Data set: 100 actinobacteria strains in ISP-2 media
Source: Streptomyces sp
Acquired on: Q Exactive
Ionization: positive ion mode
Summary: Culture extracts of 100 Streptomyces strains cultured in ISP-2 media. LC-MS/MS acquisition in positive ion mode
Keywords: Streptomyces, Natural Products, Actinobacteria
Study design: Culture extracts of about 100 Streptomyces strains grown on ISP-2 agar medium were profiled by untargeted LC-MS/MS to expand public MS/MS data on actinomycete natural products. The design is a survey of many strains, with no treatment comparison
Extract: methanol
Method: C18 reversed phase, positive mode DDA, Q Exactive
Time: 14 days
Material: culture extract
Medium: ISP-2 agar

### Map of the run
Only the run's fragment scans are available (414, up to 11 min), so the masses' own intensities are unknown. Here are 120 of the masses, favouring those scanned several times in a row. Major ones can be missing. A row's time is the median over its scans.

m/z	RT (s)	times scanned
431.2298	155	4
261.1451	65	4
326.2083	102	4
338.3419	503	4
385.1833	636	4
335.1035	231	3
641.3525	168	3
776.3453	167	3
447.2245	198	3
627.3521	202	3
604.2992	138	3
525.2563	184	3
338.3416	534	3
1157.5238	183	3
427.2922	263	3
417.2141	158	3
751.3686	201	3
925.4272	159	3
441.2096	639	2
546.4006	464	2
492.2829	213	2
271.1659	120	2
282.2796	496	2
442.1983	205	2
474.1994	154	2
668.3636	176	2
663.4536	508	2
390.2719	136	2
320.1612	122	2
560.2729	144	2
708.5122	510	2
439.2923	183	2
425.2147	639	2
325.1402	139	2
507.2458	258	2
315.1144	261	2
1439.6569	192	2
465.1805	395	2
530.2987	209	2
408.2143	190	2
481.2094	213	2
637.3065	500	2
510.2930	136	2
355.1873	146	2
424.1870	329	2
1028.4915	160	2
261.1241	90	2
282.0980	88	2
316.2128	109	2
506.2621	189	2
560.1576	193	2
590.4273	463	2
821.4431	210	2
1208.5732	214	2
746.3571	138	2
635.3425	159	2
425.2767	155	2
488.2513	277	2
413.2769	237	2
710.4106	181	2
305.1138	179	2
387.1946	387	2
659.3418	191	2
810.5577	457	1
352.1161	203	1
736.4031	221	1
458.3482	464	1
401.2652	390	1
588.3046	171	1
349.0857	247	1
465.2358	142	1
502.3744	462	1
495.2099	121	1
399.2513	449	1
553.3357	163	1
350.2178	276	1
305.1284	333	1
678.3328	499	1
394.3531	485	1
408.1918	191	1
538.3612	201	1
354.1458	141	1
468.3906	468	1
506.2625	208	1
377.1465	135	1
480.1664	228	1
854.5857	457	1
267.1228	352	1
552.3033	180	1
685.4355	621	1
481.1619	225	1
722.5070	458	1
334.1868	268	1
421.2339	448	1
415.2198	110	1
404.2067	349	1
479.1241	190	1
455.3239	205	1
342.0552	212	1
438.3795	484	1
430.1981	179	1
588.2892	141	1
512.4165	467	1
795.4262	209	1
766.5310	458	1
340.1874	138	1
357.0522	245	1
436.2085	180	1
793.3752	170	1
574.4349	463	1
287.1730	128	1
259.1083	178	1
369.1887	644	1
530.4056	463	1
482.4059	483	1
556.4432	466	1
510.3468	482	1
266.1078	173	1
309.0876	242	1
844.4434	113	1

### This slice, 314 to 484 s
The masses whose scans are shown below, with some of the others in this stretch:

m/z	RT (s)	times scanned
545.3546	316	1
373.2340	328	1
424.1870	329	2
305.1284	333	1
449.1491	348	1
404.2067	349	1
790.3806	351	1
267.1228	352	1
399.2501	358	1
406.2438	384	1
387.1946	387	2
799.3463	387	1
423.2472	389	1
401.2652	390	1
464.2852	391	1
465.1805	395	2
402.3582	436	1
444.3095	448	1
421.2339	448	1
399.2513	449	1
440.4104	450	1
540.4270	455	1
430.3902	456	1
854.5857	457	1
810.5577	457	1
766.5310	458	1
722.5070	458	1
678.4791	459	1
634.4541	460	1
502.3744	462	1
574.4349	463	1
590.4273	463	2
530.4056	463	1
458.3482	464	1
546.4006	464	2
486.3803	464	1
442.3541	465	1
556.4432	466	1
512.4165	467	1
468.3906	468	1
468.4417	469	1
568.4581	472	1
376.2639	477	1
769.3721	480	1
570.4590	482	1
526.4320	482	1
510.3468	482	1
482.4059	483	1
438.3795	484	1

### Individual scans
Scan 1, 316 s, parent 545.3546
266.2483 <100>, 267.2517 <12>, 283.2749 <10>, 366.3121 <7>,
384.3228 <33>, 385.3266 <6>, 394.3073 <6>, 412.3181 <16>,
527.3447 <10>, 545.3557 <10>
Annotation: Tentative composition C26H49N4O8+. This scan alone may not settle the call. Confidence 0.75.
Assigned peaks:
  266.2483 C17H32NO+
  283.2749 C17H35N2O+
  366.3121 C21H40N3O2+
  384.3228 C21H42N3O3+
  394.3073 C22H40N3O3+
  412.3181 C22H42N3O4+
  527.3447 C26H47N4O7+
  545.3557 precursor

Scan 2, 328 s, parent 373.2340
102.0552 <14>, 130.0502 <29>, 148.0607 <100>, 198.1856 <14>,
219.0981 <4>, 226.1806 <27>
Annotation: Ion C18H33N2O6+, likely [M+H]+ of C18H32N2O6; structure open. Confidence 0.99.
Possible structures for C18H32N2O6 [M+H]+ (probability):
  CCCCCCCCCC(=O)NC(C)C(=O)NC(CCC(=O)O)C(=O)O (in silico): 11%
  something else: 89%
Assigned peaks:
  102.0552 C4H8NO2+
  130.0502 C5H8NO3+
  148.0607 C5H10NO4+
  198.1856 C12H24NO+
  226.1806 C13H24NO2+

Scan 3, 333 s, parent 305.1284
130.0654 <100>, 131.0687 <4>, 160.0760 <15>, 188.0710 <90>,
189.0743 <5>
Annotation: Ion C19H17N2O2+, likely [M+H]+ of C19H16N2O2; structure open. Confidence 0.98.
Possible structures for C19H16N2O2 [M+H]+ (probability):
  O=C(Cc1c[nH]c2ccccc12)OCc1c[nH]c2ccccc12 (in silico): 17%
  2-(Indol-3-ylmethyl)indol-3-ylacetic acid, O=C(O)Cc1c(Cc2c[nH]c3ccccc23)[nH]c2ccccc12: 11%
  something else: 72%
Assigned peaks:
  130.0654 C9H8N+
  160.0760 C10H10NO+
  188.0710 C11H10NO2+

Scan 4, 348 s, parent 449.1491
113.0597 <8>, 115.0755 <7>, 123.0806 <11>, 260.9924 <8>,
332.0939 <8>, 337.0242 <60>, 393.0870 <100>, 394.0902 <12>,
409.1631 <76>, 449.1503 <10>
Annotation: Precursor loses C4H8 to 393.0870. Low-mass fragments fit 123.0806 C8H11O+, 115.0755 C6H11O2+, 113.0597 C6H9O2+.

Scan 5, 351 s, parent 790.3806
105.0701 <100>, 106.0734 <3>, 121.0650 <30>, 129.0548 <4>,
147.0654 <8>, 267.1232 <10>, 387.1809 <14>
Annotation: Ion C44H56NO12+, likely [2M+NH4]+ of C22H26O6; structure open. This ion alone may not settle the call. Confidence 0.89.
Assigned peaks:
  105.0701 C8H9+
  121.0650 C8H9O+
  129.0548 C6H9O3+
  147.0654 C6H11O4+
  267.1232 C14H19O5+
  387.1809 C22H27O6+

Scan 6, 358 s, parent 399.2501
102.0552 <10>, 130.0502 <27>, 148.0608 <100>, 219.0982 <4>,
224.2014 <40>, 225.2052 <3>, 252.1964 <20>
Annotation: Ion C20H35N2O6+, likely [M+H]+ of C20H34N2O6; structure open. Confidence 0.86.
Possible structures for C20H34N2O6 [M+H]+ (probability):
  C=C(C)C(=O)NCCCCCCCCCCC(=O)NC(CCC(=O)O)C(=O)O: 12%
  something else: 88%
Assigned peaks:
  102.0552 C4H8NO2+
  130.0502 C5H8NO3+
  148.0608 C5H10NO4+
  224.2014 C14H26NO+
  252.1964 C15H26NO2+

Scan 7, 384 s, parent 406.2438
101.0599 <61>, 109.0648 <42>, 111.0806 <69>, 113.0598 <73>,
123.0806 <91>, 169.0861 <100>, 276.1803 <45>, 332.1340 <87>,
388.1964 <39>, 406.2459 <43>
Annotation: Low-mass fragments fit 123.0806 C8H11O+, 113.0598 C6H9O2+, 111.0806 C7H11O+, 109.0648 C7H9O+, 101.0599 C5H9O2+.

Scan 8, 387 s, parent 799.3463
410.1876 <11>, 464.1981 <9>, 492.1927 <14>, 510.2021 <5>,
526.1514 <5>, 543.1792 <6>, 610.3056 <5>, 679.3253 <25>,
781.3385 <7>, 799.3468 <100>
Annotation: Precursor loses H2O to 781.3385.

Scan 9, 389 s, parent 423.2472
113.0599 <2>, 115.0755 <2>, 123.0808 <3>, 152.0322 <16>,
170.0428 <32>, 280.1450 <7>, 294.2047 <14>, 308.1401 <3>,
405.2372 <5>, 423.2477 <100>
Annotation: Tentative composition C20H36N2NaO6+. Confidence 0.58.
Assigned peaks:
  113.0599 C6H9O2+
  115.0755 C6H11O2+
  123.0808 C8H11O+
  152.0322 C5H7NNaO3+
  170.0428 C5H9NNaO4+
  294.2047 C15H29NNaO3+
  405.2372 C20H34N2NaO5+
  423.2477 precursor

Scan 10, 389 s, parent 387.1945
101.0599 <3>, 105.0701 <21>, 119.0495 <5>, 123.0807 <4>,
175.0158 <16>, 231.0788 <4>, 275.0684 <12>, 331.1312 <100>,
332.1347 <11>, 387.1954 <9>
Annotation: Precursor loses C4H8 to 331.1312. Low-mass fragments fit 105.0701 C8H9+.

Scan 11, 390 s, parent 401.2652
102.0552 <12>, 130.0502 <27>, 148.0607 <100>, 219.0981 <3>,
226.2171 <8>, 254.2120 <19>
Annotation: Ion C20H37N2O6+, likely [M+H]+ of C20H36N2O6; structure open. Confidence 0.82.
Possible structures for C20H36N2O6 [M+H]+ (probability):
  CCCCCCCCCCCC(=O)NC(C)C(=O)NC(CCC(=O)O)C(=O)O: 46%
  CCCCCCCCCC(=O)NC(C(=O)NC(CCC(=O)O)C(=O)O)C(C)C (in silico): 3%
  something else: 51%
Assigned peaks:
  102.0552 C4H8NO2+
  130.0502 C5H8NO3+
  148.0607 C5H10NO4+
  226.2171 C14H28NO+
  254.2120 C15H28NO2+

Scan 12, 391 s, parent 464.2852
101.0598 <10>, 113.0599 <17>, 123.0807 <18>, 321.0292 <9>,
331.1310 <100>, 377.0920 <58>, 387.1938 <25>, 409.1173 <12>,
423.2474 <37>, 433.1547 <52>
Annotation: Low-mass fragments fit 123.0807 C8H11O+, 113.0599 C6H9O2+, 101.0598 C5H9O2+.

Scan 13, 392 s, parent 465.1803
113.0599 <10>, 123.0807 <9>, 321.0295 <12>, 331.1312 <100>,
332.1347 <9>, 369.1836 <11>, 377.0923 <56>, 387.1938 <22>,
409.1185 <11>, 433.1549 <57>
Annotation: Precursor loses CH4O to 433.1549, C4H8 to 409.1185. Low-mass fragments fit 123.0807 C8H11O+, 113.0599 C6H9O2+.

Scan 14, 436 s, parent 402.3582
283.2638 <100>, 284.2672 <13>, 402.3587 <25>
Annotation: Tentative composition C23H48NO4+. Confidence 0.52.
Assigned peaks:
  283.2638 C18H35O2+
  402.3587 precursor

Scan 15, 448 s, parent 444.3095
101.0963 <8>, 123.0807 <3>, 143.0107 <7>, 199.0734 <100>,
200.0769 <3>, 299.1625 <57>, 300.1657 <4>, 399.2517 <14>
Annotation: Ion C20H47NO7P+, likely [M+NH4]+ of C20H43O7P; structure open. Confidence 0.83.
Possible structures for C20H43O7P [M+NH4]+ (probability):
  CCCCCCOCCOP(=O)(OCCOCCCC)OCCOCCCC (in silico): 10%
  something else: 90%
Assigned peaks:
  101.0963 C6H13O+
  143.0107 C2H8O5P+
  199.0734 C6H16O5P+
  299.1625 C12H28O6P+
  399.2517 C18H40O7P+

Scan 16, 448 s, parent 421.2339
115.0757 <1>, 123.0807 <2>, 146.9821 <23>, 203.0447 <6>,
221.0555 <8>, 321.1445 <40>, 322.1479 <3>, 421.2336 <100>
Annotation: Level 3: related to the [M+Na]+ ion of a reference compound, CCCCOCCOP(=O)(OCCOCCCC)OCCOCCC(C)O, with -O (-15.9949 Da). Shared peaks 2, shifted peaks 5. That gives C18H39O7P ([M+Na]+). The formula is firmer than the structure.
Assigned peaks:
  123.0807 C8H11O+
  146.9821 C2H5NaO4P+
  203.0447 C6H13NaO4P+
  221.0555 C6H15NaO5P+
  321.1445 C12H27NaO6P+
  421.2336 precursor

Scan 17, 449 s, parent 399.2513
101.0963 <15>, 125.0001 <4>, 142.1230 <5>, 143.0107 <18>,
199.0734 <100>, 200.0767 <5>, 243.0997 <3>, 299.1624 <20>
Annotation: Elutes with scan 16, and together they fit one molecule, C18H39O7P, as [M+Na]+ there and [M+H]+ here. Level 2: Tri(butoxyethyl)phosphate | C18H39O7P | [M+H]+ | CCCCOCCOP(=O)(OCCOCCCC)OCCOCCCC.
Assigned peaks:
  125.0001 C2H6O4P+
  143.0107 C2H8O5P+
  199.0734 C6H16O5P+
  243.0997 C8H20O6P+
  299.1624 C12H28O6P+

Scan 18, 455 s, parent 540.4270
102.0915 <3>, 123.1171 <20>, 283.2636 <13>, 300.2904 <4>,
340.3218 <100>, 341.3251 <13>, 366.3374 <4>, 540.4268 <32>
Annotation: Ion C31H58NO6+, likely [M+H]+ of C31H57NO6; structure open. Confidence 0.81.
Possible structures for C31H57NO6 [M+H]+ (probability):
  CCCCCCCCCCCCCCCC(=O)OCCN1C(C)(C)CC(OC(=O)CCC(=O)O)CC1(C)C (in silico): 23%
  something else: 77%
Assigned peaks:
  123.1171 C9H15+
  283.2636 C18H35O2+
  340.3218 C21H42NO2+
  540.4268 precursor

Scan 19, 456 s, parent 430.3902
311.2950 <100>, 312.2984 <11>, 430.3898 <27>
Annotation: Tentative composition C25H52NO4+. Confidence 0.80.
Possible structures (probability):
  bis(2-hydroxyethyl)-methyl-(2-octadecanoyloxyethyl)azanium, CCCCCCCCCCCCCCCCCC(=O)OCC[N+](C)(CCO)CCO as [M]+: 23%
  2-(2-prop-2-enoxyethoxy)ethyl octadecanoate, C=CCOCCOCCOC(=O)CCCCCCCCCCCCCCCCC as [M+NH4]+: 7%
  something else: 70%
Assigned peaks:
  311.2950 C20H39O2+
  430.3898 precursor

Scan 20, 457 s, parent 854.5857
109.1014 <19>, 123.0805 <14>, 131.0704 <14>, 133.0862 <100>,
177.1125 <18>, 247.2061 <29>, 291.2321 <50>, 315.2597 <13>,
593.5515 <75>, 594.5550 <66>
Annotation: Tentatively CCCCCCCCCc1ccc(OCCOCCOCCOCCOCCOCCOCCOCCOCCOCCOCCOCCOCCOCCO)cc1 (C43H80O15, [M+NH4]+). Confidence 0.70.
Possible structures for C43H80O15 [M+NH4]+ (probability):
  CCCCCCCCCc1ccc(OCCOCCOCCOCCOCCOCCOCCOCCOCCOCCOCCOCCOCCOCCO)cc1: 70%
  something else: 30%
Assigned peaks:
  109.1014 C8H13+
  123.0805 C8H11O+
  131.0704 C6H11O3+
  133.0862 C6H13O3+
  177.1125 C8H17O4+
  247.2061 C17H27O+
  291.2321 C19H31O2+
  593.5515 C38H73O4+

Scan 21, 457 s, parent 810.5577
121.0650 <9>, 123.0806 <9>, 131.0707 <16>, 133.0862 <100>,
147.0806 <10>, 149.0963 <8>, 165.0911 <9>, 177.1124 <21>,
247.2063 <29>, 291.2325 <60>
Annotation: [M+NH4]+ of C41H76O14; a weak lead is CCCCCCCCCc1ccc(OCCOCCOCCOCCOCCOCCOCCOCCOCCOCCOCCOCCOCCO)cc1 or something close to it. Confidence 0.52.
Possible structures for C41H76O14 [M+NH4]+ (probability):
  CCCCCCCCCc1ccc(OCCOCCOCCOCCOCCOCCOCCOCCOCCOCCOCCOCCOCCO)cc1: 38%
  CCC(C)CCC(CC)c1ccc(OCCOCCOCCOCCOCCOCCOCCOCCOCCOCCOCCOCCOCCO)cc1: 6%
  CCCCCCC(C)(C)c1ccc(OCCOCCOCCOCCOCCOCCOCCOCCOCCOCCOCCOCCOCCO)cc1: 5%
  CCCCCC(C)(CC)c1ccc(OCCOCCOCCOCCOCCOCCOCCOCCOCCOCCOCCOCCOCCO)cc1: 4%
  something else: 47%
Assigned peaks:
  121.0650 C8H9O+
  123.0806 C8H11O+
  131.0707 C6H11O3+
  133.0862 C6H13O3+
  147.0806 C10H11O+
  149.0963 C10H13O+
  165.0911 C10H13O2+
  177.1124 C8H17O4+
  247.2063 C17H27O+
  291.2325 C19H31O2+

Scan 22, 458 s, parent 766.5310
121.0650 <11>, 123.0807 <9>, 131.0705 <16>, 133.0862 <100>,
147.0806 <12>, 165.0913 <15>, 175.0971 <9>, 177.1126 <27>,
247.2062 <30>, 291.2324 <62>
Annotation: [M+NH4]+ of C39H72O13; a weak lead is CCCCCCCCCc1ccc(OCCOCCOCCOCCOCCOCCOCCOCCOCCOCCOCCOCCO)cc1 or something close to it. Confidence 0.52.
Possible structures for C39H72O13 [M+NH4]+ (probability):
  CCCCCCCCCc1ccc(OCCOCCOCCOCCOCCOCCOCCOCCOCCOCCOCCOCCO)cc1: 36%
  CCC(C)CCC(CC)c1ccc(OCCOCCOCCOCCOCCOCCOCCOCCOCCOCCOCCOCCO)cc1: 4%
  CCCCCCC(C)(C)c1ccc(OCCOCCOCCOCCOCCOCCOCCOCCOCCOCCOCCOCCO)cc1: 3%
  something else: 57%
Assigned peaks:
  121.0650 C8H9O+
  123.0807 C8H11O+
  131.0705 C6H11O3+
  133.0862 C6H13O3+
  147.0806 C10H11O+
  165.0913 C10H13O2+
  175.0971 C8H15O4+
  177.1126 C8H17O4+
  247.2062 C17H27O+
  291.2324 C19H31O2+

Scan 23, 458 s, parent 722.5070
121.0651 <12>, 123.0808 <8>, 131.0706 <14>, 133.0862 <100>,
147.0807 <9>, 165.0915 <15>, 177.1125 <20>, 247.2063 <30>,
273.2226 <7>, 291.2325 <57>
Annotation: [M+NH4]+ of C37H68O12; a weak lead is CCCCCCCCCc1ccc(OCCOCCOCCOCCOCCOCCOCCOCCOCCOCCOCCO)cc1 or something close to it. Confidence 0.53.
Possible structures for C37H68O12 [M+NH4]+ (probability):
  CCCCCCCCCc1ccc(OCCOCCOCCOCCOCCOCCOCCOCCOCCOCCOCCO)cc1: 39%
  CCCCCCC(C)(C)c1ccc(OCCOCCOCCOCCOCCOCCOCCOCCOCCOCCOCCO)cc1: 5%
  CCC(C)CCC(CC)c1ccc(OCCOCCOCCOCCOCCOCCOCCOCCOCCOCCOCCO)cc1: 5%
  CCCCCC(C)(CC)c1ccc(OCCOCCOCCOCCOCCOCCOCCOCCOCCOCCOCCO)cc1: 4%
  something else: 47%
Assigned peaks:
  121.0651 C8H9O+
  123.0808 C8H11O+
  131.0706 C6H11O3+
  133.0862 C6H13O3+
  147.0807 C10H11O+
  165.0915 C10H13O2+
  177.1125 C8H17O4+
  247.2063 C17H27O+
  273.2226 C19H29O+
  291.2325 C19H31O2+

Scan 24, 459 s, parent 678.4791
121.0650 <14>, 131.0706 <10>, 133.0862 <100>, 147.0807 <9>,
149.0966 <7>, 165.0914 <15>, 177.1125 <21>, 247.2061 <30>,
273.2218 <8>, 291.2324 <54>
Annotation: [M+NH4]+ of C35H64O11; a weak lead is CCCCCCCCCc1ccc(OCCOCCOCCOCCOCCOCCOCCOCCOCCOCCO)cc1 or something close to it. Confidence 0.52. Class: Phenol ethers.
Possible structures for C35H64O11 [M+NH4]+ (probability):
  CCCCCCCCCc1ccc(OCCOCCOCCOCCOCCOCCOCCOCCOCCOCCO)cc1: 34%
  CC(C)CC(C)CC(C)c1ccc(OCCOCCOCCOCCOCCOCCOCCOCCOCCOCCO)cc1: 6%
  CCC(C)CCC(CC)c1ccc(OCCOCCOCCOCCOCCOCCOCCOCCOCCOCCO)cc1: 6%
  CCCCCCC(C)(C)c1ccc(OCCOCCOCCOCCOCCOCCOCCOCCOCCOCCO)cc1: 4%
  CC(C)CCCCCCc1ccc(OCCOCCOCCOCCOCCOCCOCCOCCOCCOCCO)cc1: 3%
  something else: 47%
Assigned peaks:
  121.0650 C8H9O+
  131.0706 C6H11O3+
  133.0862 C6H13O3+
  147.0807 C10H11O+
  149.0966 C10H13O+
  165.0914 C10H13O2+
  177.1125 C8H17O4+
  247.2061 C17H27O+
  273.2218 C19H29O+
  291.2324 C19H31O2+

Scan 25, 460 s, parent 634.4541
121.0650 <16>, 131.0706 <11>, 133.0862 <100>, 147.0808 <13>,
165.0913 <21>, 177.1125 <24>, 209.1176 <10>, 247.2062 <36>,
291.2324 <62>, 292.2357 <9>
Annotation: Tentatively Nonoxynol-9, CCCCCCCCCc1ccc(OCCOCCOCCOCCOCCOCCOCCOCCOCCO)cc1 (C33H60O10, [M+NH4]+). Confidence 0.52.
Possible structures for C33H60O10 [M+NH4]+ (probability):
  Nonoxynol-9, CCCCCCCCCc1ccc(OCCOCCOCCOCCOCCOCCOCCOCCOCCO)cc1: 52%
  CCC(C)CCC(CC)c1ccc(OCCOCCOCCOCCOCCOCCOCCOCCOCCO)cc1: 7%
  CCC(C)CC(C)(CC)c1ccc(OCCOCCOCCOCCOCCOCCOCCOCCOCCO)cc1: 6%
  CCCCCCC(C)(C)c1ccc(OCCOCCOCCOCCOCCOCCOCCOCCOCCO)cc1: 5%
  something else: 30%
Assigned peaks:
  121.0650 C8H9O+
  131.0706 C6H11O3+
  133.0862 C6H13O3+
  147.0808 C10H11O+
  165.0913 C10H13O2+
  177.1125 C8H17O4+
  209.1176 C12H17O3+
  247.2062 C17H27O+
  291.2324 C19H31O2+

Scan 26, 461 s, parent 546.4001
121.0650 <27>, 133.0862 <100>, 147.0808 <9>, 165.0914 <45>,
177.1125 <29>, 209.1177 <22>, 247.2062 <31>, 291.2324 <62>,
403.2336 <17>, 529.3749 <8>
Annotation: [M+NH4]+ of C29H52O8; a weak lead is CCCCCCCCCc1ccc(OCCOCCOCCOCCOCCOCCOCCO)cc1 or something close to it. Confidence 0.51.
Possible structures for C29H52O8 [M+NH4]+ (probability):
  CCCCCCCCCc1ccc(OCCOCCOCCOCCOCCOCCOCCO)cc1: 21%
  CCCCCCC(C)(C)c1ccc(OCCOCCOCCOCCOCCOCCOCCO)cc1: 17%
  something else: 62%
Assigned peaks:
  121.0650 C8H9O+
  147.0808 C10H11O+
  165.0914 C10H13O2+
  209.1177 C12H17O3+
  247.2062 C17H27O+
  291.2324 C19H31O2+
  403.2336 C20H35O8+
  529.3749 C29H53O8+

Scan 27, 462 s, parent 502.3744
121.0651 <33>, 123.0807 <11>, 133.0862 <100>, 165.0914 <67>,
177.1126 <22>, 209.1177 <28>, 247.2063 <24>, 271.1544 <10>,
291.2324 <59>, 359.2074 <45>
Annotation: [M+NH4]+ of C27H48O7; a weak lead is CCCCCCCCCc1ccc(OCCOCCOCCOCCOCCOCCO)cc1 or something close to it. Confidence 0.51.
Possible structures for C27H48O7 [M+NH4]+ (probability):
  CCCCCCCCCc1ccc(OCCOCCOCCOCCOCCOCCO)cc1: 37%
  CCCCCCC(C)(C)c1ccc(OCCOCCOCCOCCOCCOCCO)cc1: 29%
  CCC(C)CCC(CC)c1ccc(OCCOCCOCCOCCOCCOCCO)cc1: 4%
  something else: 30%
Assigned peaks:
  121.0651 C8H9O+
  123.0807 C8H11O+
  165.0914 C10H13O2+
  209.1177 C12H17O3+
  247.2063 C17H27O+
  271.1544 C14H23O5+
  359.2074 C18H31O7+

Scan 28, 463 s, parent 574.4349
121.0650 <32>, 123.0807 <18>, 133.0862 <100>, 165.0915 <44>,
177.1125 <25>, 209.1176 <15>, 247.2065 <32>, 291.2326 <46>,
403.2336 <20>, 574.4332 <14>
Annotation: Tentative composition C31H60NO8+. This spectrum alone may not be enough to confirm it. Confidence 0.54.
Assigned peaks:
  121.0650 C8H9O+
  123.0807 C8H11O+
  165.0915 C10H13O2+
  209.1176 C12H17O3+
  247.2065 C17H27O+
  291.2326 C19H31O2+
  403.2336 C20H35O8+
  574.4332 precursor

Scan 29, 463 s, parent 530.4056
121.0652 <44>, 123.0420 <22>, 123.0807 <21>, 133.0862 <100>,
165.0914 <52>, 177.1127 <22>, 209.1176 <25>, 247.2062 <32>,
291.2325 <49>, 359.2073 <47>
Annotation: Low-mass fragments fit 133.0862 C6H13O3+, 123.0807 C8H11O+, 121.0652 C8H9O+.

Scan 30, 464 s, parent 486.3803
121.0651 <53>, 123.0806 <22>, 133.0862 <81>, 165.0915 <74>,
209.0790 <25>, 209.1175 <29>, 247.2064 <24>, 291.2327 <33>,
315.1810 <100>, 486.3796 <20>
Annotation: Tentative composition C27H52NO6+. Confidence 0.51.
Assigned peaks:
  121.0651 C8H9O+
  123.0806 C8H11O+
  165.0915 C10H13O2+
  209.1175 C12H17O3+
  247.2064 C17H27O+
  315.1810 C16H27O6+
  486.3796 precursor

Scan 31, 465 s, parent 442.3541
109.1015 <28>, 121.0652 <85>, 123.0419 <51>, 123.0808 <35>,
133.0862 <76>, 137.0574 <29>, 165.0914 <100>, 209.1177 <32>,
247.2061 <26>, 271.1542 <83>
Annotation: Ion C25H48NO5+, likely [M+NH4]+ of C25H44O5; structure open. Confidence 0.77.
Assigned peaks:
  109.1015 C8H13+
  121.0652 C8H9O+
  123.0808 C8H11O+
  165.0914 C10H13O2+
  209.1177 C12H17O3+
  271.1542 C14H23O5+

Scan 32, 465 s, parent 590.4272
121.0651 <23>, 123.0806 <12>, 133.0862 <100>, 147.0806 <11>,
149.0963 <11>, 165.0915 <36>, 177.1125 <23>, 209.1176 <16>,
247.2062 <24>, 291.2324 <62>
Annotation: [M+NH4]+ of C31H56O9; a weak lead is CCCCCCCCCc1ccc(OCCOCCOCCOCCOCCOCCOCCOCCO)cc1 or something close to it. Confidence 0.52.
Possible structures for C31H56O9 [M+NH4]+ (probability):
  CCCCCCCCCc1ccc(OCCOCCOCCOCCOCCOCCOCCOCCO)cc1: 32%
  CCCCCCC(C)(C)c1ccc(OCCOCCOCCOCCOCCOCCOCCOCCO)cc1: 6%
  CCC(C)CCC(CC)c1ccc(OCCOCCOCCOCCOCCOCCOCCOCCO)cc1: 4%
  CCCCC(CCCC)c1ccc(OCCOCCOCCOCCOCCOCCOCCOCCO)cc1: 4%
  CCCCCC(C)(CC)c1ccc(OCCOCCOCCOCCOCCOCCOCCOCCO)cc1: 3%
  something else: 51%
Assigned peaks:
  121.0651 C8H9O+
  123.0806 C8H11O+
  147.0806 C10H11O+
  149.0963 C10H13O+
  165.0915 C10H13O2+
  209.1176 C12H17O3+
  247.2062 C17H27O+
  291.2324 C19H31O2+

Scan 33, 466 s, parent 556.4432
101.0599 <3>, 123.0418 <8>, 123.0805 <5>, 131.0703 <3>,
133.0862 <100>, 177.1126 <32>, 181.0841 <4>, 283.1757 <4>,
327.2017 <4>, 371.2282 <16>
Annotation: [M+NH4]+ of C28H58O9; a weak lead is Octaethylene glycol monododecyl ether, CCCCCCCCCCCCOCCOCCOCCOCCOCCOCCOCCOCCO or something close to it. Confidence 0.66.
Assigned peaks:
  123.0805 C8H11O+
  133.0862 C6H13O3+
  177.1126 C8H17O4+
  327.2017 C14H31O8+
  371.2282 C16H35O9+

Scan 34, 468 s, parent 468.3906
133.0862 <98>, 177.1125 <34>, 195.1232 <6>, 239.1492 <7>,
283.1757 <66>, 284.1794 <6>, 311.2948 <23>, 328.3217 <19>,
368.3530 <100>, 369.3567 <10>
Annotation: Tentative composition C24H54NO7+. This scan alone may not settle the call. Confidence 0.72.
Assigned peaks:
  195.1232 C8H19O5+
  239.1492 C10H23O6+
  283.1757 C12H27O7+
  368.3530 C23H46NO2+

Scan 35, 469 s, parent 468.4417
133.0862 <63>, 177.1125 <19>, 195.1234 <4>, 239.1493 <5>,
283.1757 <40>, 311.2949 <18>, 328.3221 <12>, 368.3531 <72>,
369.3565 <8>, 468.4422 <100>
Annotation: Ion C29H58NO3+, likely [M+H]+ of C29H57NO3; structure open. Confidence 0.79.
Possible structures for C29H57NO3 [M+H]+ (probability):
  CCCCCCCCCCCCCCCCCC(=O)OCCN1C(C)(C)CC(O)CC1(C)C: 47%
  something else: 53%
Assigned peaks:
  311.2949 C20H39O2+
  328.3221 C20H42NO2+
  368.3531 C23H46NO2+
  468.4422 precursor

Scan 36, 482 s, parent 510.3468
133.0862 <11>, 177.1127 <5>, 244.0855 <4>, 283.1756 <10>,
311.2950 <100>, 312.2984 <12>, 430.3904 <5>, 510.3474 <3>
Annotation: Low-mass fragments fit 133.0862 C6H13O3+. Ranked ion formulas (unconfirmed): C25H52NO7S+ 0.10.

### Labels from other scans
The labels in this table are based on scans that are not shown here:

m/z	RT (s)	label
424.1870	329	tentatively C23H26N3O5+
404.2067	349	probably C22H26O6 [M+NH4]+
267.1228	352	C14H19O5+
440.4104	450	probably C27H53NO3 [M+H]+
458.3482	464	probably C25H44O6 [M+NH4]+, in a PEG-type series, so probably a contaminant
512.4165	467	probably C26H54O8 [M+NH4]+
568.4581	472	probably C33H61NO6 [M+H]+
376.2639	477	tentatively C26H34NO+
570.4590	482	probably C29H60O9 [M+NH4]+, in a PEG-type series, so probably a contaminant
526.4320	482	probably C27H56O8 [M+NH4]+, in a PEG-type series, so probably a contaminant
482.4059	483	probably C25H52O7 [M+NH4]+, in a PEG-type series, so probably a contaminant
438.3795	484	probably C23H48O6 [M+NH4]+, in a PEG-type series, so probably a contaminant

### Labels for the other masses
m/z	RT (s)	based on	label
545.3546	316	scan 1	tentatively C26H49N4O8+
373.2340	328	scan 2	probably C18H32N2O6 [M+H]+
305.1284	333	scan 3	probably C19H16N2O2 [M+H]+
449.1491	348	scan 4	unassigned
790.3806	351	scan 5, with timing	probably [2M+NH4]+ of the molecule that gives 404.2067 (C22H26O6)
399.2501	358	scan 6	probably C20H34N2O6 [M+H]+
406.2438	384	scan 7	unassigned
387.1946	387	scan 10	unassigned
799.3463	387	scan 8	unassigned
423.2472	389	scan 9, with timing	probably [M+Na]+ of the molecule that gives 401.2652 (C20H36N2O6)
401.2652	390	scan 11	probably C20H36N2O6 [M+H]+
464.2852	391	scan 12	unassigned
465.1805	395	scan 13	unassigned
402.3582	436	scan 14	tentatively C23H48NO4+
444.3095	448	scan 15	probably C20H43O7P [M+NH4]+
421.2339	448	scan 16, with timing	probably [M+Na]+ of the molecule that gives 399.2513 (putatively Tri(butoxyethyl)phosphate), usually a lab contaminant
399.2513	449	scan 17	putatively Tri(butoxyethyl)phosphate, C18H39O7P [M+H]+, usually a lab contaminant
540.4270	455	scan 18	probably C31H57NO6 [M+H]+
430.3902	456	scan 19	tentatively C25H52NO4+
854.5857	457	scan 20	tentatively CCCCCCCCCc1ccc(OCCOCCOCCOCCOCCOCCOCCOCCOCCOCCOCCOCCOCCOCCO)cc1, C43H80O15 [M+NH4]+, usually a lab contaminant
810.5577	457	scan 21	tentatively CCCCCCCCCc1ccc(OCCOCCOCCOCCOCCOCCOCCOCCOCCOCCOCCOCCOCCO)cc1 or an isomer, C41H76O14 [M+NH4]+, usually a lab contaminant
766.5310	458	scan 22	tentatively CCCCCCCCCc1ccc(OCCOCCOCCOCCOCCOCCOCCOCCOCCOCCOCCOCCO)cc1 or an isomer, C39H72O13 [M+NH4]+, usually a lab contaminant
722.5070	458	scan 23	tentatively CCCCCCCCCc1ccc(OCCOCCOCCOCCOCCOCCOCCOCCOCCOCCOCCO)cc1 or an isomer, C37H68O12 [M+NH4]+, usually a lab contaminant
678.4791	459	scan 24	tentatively CCCCCCCCCc1ccc(OCCOCCOCCOCCOCCOCCOCCOCCOCCOCCO)cc1 or an isomer, C35H64O11 [M+NH4]+, usually a lab contaminant
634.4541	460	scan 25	tentatively Nonoxynol-9, C33H60O10 [M+NH4]+, usually a lab contaminant
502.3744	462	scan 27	tentatively CCCCCCCCCc1ccc(OCCOCCOCCOCCOCCOCCO)cc1 or an isomer, C27H48O7 [M+NH4]+, usually a lab contaminant
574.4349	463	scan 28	tentatively C31H60NO8+
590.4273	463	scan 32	tentatively CCCCCCCCCc1ccc(OCCOCCOCCOCCOCCOCCOCCOCCO)cc1 or an isomer, C31H56O9 [M+NH4]+, usually a lab contaminant
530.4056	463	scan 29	unassigned
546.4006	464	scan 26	tentatively CCCCCCCCCc1ccc(OCCOCCOCCOCCOCCOCCOCCO)cc1 or an isomer, C29H52O8 [M+NH4]+, usually a lab contaminant
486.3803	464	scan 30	tentatively C27H52NO6+
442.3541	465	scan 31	probably C25H44O5 [M+NH4]+
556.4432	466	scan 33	tentatively Octaethylene glycol monododecyl ether or an isomer, C28H58O9 [M+NH4]+, usually a lab contaminant
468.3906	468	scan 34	tentatively C24H54NO7+
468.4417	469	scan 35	probably C29H57NO3 [M+H]+
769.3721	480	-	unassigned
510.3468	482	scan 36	unassigned

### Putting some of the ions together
- At 349 s, 2 masses probably come from one molecule, C22H26O6: 404.2067 [M+NH4]+ and 790.3806 [2M+NH4]+.
- At 390 s, 2 masses probably come from one molecule, C20H36N2O6: 401.2652 [M+H]+ and 423.2472 [M+Na]+.
- At 449 s, 2 masses probably come from one molecule, putatively Tri(butoxyethyl)phosphate (C18H39O7P), usually a lab contaminant: 399.2513 [M+H]+ and 421.2339 [M+Na]+.